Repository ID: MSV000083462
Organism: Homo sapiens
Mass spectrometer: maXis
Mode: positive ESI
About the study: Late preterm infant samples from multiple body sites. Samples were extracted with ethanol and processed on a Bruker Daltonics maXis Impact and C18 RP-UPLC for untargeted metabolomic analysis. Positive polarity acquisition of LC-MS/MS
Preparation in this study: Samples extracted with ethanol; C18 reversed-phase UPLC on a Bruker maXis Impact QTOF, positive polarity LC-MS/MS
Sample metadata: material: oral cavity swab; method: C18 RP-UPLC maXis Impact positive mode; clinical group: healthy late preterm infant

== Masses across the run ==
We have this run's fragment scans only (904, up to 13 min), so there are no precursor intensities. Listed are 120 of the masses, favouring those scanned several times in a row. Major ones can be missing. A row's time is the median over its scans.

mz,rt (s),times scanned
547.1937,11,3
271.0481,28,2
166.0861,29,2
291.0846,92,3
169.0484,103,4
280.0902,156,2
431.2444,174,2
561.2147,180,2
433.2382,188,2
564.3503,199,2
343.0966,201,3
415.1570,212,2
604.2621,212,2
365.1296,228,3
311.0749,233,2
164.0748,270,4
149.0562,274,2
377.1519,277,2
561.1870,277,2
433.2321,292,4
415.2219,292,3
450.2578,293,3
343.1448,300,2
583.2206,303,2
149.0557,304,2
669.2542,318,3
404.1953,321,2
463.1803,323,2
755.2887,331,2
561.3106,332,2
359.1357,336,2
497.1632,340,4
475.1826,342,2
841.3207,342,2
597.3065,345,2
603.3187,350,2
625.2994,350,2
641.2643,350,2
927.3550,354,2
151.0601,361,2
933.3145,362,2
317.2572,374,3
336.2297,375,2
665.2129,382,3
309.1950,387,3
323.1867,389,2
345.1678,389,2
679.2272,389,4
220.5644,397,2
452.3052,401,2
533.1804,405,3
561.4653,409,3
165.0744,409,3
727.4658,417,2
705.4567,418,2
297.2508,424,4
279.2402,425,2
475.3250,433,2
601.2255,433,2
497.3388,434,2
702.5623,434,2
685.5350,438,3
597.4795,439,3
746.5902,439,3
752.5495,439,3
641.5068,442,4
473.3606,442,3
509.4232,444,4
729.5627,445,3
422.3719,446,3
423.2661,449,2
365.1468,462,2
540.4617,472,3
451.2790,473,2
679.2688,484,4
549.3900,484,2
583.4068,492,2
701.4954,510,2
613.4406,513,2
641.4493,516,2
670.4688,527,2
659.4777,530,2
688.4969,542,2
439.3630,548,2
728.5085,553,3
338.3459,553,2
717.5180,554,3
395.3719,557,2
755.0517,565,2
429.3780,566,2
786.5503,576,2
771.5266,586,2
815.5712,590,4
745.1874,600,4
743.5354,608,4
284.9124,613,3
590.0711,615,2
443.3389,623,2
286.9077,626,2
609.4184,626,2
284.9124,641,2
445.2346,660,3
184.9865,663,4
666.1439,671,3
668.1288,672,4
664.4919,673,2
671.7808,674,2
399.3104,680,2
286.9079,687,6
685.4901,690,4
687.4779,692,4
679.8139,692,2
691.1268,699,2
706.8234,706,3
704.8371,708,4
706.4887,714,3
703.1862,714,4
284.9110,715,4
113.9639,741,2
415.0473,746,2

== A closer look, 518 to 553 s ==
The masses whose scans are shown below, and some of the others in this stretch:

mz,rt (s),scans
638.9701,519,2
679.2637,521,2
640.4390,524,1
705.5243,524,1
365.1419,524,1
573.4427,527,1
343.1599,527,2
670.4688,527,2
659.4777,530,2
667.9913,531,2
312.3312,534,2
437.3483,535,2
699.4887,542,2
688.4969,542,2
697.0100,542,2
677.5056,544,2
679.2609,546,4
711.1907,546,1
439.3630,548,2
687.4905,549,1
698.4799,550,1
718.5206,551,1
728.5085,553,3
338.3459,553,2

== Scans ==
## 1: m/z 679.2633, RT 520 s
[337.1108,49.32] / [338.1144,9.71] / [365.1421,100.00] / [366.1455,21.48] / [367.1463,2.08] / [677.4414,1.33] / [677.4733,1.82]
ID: Candidate ion formulas, none certain: C33H43O15+ 0.24. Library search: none.

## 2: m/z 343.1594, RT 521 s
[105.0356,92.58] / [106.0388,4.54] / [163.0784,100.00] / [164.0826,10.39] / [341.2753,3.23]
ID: Candidate ion formulas, none certain: C18H23N4OS+ 0.31. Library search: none.

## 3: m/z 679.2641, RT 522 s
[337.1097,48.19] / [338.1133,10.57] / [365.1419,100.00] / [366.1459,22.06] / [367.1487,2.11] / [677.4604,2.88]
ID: Candidate ion formulas, none certain: C33H43O15+ 0.19. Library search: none.

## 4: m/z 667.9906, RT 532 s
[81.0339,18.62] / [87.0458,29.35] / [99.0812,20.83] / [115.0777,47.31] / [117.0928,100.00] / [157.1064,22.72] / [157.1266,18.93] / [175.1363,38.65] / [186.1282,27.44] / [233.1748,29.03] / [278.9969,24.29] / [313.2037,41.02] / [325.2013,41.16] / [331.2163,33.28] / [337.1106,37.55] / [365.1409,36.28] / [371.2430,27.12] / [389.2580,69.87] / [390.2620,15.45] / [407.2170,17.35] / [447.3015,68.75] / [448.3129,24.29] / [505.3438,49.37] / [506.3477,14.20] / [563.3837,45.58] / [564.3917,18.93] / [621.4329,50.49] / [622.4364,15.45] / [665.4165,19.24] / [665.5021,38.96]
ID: Fragments with one fitting formula: 117.0928 C6H13O2+, 87.0458 C4H7O2+. No confident formula. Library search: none.

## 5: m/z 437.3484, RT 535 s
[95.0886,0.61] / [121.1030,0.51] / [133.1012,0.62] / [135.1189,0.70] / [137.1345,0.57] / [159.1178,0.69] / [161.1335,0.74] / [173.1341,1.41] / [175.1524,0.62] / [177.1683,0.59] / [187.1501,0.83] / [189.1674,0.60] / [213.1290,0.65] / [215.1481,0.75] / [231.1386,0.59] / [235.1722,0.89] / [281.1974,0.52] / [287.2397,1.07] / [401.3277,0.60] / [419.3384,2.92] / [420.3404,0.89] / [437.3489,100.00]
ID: Neutral losses: H2O to 419.3384, 2 H2O to 401.3277. Fragments with one fitting formula: 137.1345 C10H17+, 135.1189 C10H15+, 121.1030 C9H13+. Candidate ion formulas, none certain: C24H45N4O3+ 0.40. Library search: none.

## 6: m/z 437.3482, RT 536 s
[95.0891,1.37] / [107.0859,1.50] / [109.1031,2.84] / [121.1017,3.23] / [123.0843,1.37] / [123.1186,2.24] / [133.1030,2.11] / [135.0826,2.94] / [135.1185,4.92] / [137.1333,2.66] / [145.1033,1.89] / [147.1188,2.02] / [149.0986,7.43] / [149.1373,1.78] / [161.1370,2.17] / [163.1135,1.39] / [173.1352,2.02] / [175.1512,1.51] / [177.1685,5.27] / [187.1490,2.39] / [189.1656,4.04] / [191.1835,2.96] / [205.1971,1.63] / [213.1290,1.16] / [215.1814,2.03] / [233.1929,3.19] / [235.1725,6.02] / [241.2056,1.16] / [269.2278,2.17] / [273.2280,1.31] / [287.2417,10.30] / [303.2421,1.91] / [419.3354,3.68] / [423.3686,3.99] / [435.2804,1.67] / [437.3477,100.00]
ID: Neutral losses: H2O to 419.3354. Fragments with one fitting formula: 137.1333 C10H17+, 135.1185 C10H15+, 123.1186 C9H15+, 109.1031 C8H13+. No confident formula. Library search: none.

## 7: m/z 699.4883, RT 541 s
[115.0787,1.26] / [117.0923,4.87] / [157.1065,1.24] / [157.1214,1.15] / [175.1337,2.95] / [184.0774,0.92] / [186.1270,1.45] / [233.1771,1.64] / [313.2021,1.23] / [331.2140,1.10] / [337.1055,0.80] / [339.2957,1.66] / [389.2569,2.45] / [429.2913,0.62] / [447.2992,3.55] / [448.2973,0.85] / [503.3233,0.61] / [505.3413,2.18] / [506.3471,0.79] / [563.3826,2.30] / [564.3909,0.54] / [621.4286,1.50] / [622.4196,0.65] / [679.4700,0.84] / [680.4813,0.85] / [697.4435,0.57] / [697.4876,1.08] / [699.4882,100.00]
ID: Ion formula probably C39H72O8P+. Another ion of the same compound would help confirm this.

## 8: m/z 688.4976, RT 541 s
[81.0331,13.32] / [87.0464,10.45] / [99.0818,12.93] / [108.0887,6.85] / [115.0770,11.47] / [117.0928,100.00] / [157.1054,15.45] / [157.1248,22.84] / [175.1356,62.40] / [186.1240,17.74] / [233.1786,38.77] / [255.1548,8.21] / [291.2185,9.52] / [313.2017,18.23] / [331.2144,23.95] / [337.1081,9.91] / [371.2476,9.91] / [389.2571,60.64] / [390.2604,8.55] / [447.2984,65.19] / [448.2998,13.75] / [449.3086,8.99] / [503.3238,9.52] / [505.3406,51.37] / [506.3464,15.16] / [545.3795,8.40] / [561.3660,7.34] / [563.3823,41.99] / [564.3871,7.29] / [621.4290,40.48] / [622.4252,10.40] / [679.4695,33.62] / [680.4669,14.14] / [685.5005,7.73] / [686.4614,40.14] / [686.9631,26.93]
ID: Ion formula probably C37H70NO10+. Another ion of the same compound would help confirm this. Estimated probability 0.79.
Peaks:
m/z 81.0331 C5H5O+
m/z 99.0818 C6H11O+
m/z 115.0770 C6H11O2+
m/z 117.0928 C6H13O2+
m/z 291.2185 C15H31O5+
m/z 313.2017 C17H29O5+
m/z 331.2144 C17H31O6+
m/z 389.2571 C20H37O7+
m/z 447.2984 C23H43O8+
m/z 449.3086 C23H45O8+
m/z 503.3238 C26H47O9+
m/z 505.3406 C26H49O9+
m/z 561.3660 C29H53O10+
m/z 563.3823 C29H55O10+
m/z 622.4252 C35H60NO8+

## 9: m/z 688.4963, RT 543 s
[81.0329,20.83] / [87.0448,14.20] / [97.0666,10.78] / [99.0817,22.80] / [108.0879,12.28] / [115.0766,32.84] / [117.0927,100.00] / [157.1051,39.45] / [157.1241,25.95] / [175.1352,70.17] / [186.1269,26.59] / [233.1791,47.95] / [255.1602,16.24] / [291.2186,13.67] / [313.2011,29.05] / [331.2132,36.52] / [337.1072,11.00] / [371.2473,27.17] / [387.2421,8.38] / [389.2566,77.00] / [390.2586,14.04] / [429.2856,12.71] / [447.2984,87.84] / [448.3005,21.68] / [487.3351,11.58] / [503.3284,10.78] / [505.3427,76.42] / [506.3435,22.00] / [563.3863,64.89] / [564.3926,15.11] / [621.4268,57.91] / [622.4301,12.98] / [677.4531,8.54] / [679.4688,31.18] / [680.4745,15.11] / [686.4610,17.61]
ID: Fragments with one fitting formula: 97.0666 C6H9O+, 87.0448 C4H7O2+. No confident formula. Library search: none.

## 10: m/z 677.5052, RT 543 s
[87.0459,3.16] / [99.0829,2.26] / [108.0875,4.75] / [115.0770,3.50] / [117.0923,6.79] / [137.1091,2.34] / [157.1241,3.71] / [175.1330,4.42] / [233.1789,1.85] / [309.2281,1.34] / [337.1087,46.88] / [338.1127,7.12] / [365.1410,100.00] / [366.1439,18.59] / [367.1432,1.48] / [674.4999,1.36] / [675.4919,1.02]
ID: Ion formula probably C37H70N2NaO7+. A better scan would help confirm this.

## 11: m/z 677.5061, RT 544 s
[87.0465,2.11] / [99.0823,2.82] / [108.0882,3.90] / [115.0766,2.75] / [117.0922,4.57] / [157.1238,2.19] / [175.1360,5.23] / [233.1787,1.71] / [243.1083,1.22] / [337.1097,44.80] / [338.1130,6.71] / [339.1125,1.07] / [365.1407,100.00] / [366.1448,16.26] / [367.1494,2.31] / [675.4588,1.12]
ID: Ion formula probably C37H70N2NaO7+. A better scan would help confirm this.

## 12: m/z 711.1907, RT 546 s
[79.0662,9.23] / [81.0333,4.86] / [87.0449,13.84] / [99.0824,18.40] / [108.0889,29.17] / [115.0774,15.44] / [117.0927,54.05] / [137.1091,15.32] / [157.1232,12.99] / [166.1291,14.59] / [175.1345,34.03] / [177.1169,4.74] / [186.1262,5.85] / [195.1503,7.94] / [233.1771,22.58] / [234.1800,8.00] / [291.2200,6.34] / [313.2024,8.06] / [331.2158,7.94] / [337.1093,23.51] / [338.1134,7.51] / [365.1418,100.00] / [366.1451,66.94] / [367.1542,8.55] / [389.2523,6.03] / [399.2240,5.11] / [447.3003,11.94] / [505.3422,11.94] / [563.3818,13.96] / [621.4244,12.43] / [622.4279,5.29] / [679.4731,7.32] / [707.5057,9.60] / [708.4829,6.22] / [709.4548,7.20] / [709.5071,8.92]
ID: Fragments with one fitting formula: 137.1091 C8H13N2+, 115.0774 C6H11O2+, 99.0824 C6H11O+, 87.0449 C4H7O2+. No confident formula. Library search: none.

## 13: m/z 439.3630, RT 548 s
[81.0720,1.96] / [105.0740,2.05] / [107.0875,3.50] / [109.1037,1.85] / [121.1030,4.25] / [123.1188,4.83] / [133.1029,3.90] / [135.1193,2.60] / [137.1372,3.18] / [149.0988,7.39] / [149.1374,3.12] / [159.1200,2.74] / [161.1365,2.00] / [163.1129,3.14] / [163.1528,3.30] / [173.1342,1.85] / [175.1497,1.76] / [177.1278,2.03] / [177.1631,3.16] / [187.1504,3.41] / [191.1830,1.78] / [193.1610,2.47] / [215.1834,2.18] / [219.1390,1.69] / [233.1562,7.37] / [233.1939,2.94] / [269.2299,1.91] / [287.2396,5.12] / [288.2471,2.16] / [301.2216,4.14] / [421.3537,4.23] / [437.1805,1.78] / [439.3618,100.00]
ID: C30H47O2+; most likely C30H46O2 as [M+H]+. No structure assigned. Estimated probability 0.87. Class: Prenol lipids. A better scan would help confirm this.
Candidates for C30H46O2 [M+H]+, with the chance of each:
CC1(CO)CCC2(C)CCC3(C)C(=CC(=O)C4C5(C)CC=CC(C)(C)C5CCC43C)C2C1: 0.06
CC1CCC2(C)CCC3(C)C(=CC(=O)C4C5(C)CCC(=O)C(C)(C)C5CCC43C)C2C1C: 0.05
Olean-12-ene-3,11-dione, CC1(C)CCC2(C)CCC3(C)C(=CC(=O)C4C5(C)CCC(=O)C(C)(C)C5CCC43C)C2C1: 0.05
none of these: 0.84
Peaks:
m/z 107.0875 C8H11+
m/z 121.1030 C9H13+
m/z 123.1188 C9H15+
m/z 133.1029 C10H13+
m/z 163.1129 C11H15O+
m/z 173.1342 C13H17+
m/z 175.1497 C13H19+
m/z 177.1278 C12H17O+
m/z 177.1631 C13H21+
m/z 187.1504 C14H19+
m/z 193.1610 C13H21O+
m/z 219.1390 C14H19O2+
m/z 233.1562 C15H21O2+
m/z 269.2299 C20H29+
m/z 287.2396 C20H31O+
m/z 439.3618 C30H47O2+ (precursor)

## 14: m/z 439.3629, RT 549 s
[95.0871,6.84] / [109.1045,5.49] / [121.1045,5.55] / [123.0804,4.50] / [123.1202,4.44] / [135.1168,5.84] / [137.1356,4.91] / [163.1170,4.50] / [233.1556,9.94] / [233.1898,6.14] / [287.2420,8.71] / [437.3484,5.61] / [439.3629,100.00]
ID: The ion is C30H47O2+. A better scan would help confirm this.

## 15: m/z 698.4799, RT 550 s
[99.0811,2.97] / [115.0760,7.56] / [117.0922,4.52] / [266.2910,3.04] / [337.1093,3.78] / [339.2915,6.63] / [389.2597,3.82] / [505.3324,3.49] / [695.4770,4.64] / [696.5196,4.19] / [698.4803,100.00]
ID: Ion formula probably C38H69NO8P+. A better scan would help confirm this. Estimated probability 0.70.
Peaks:
m/z 99.0811 C6H11O+
m/z 115.0760 C6H11O2+
m/z 117.0922 C6H13O2+
m/z 339.2915 C21H39O3+
m/z 505.3324 C26H50O7P+
m/z 698.4803 C38H69NO8P+ (precursor)

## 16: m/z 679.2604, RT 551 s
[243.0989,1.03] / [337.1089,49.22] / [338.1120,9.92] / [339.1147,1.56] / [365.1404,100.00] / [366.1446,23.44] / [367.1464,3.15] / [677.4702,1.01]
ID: Candidate ion formulas, none certain: C33H43O15+ 0.51. The first would be C33H42O15 as [M+H]+. Under C33H43O15+: assigned product ions: 365.1404 C22H21O5+, 337.1089 C20H17O5+. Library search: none.

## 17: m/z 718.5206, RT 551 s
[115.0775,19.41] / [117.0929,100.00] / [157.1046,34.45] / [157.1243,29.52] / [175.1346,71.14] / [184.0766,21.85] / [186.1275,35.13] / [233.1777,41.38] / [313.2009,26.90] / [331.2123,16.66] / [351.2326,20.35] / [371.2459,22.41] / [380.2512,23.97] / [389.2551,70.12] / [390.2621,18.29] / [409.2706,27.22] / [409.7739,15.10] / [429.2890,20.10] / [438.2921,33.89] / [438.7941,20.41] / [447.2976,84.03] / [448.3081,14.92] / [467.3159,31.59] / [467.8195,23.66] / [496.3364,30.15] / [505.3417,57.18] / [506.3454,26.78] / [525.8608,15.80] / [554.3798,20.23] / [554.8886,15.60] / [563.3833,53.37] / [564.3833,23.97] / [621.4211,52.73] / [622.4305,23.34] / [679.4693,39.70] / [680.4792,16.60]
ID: Fragments with one fitting formula: 157.1243 C9H17O2+, 117.0929 C6H13O2+. No confident formula. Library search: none.

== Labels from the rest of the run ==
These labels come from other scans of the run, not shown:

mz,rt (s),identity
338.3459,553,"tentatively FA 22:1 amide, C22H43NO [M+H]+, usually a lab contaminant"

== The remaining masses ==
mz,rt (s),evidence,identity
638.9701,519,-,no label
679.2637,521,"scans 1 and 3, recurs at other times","no label (perhaps background, or a peak's tail)"
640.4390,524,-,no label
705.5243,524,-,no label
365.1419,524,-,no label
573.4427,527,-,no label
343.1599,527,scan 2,no label
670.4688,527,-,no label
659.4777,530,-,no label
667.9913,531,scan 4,no label
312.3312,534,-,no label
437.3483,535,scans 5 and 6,no label
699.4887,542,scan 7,tentatively C39H72O8P+
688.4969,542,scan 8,tentatively C37H70NO10+
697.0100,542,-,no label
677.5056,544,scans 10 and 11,tentatively C37H70N2NaO7+
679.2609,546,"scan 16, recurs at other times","no label (perhaps background, or a peak's tail)"
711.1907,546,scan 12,no label
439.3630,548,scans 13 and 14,probably C30H46O2 [M+H]+
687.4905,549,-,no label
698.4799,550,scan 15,tentatively C38H69NO8P+
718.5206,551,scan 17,no label
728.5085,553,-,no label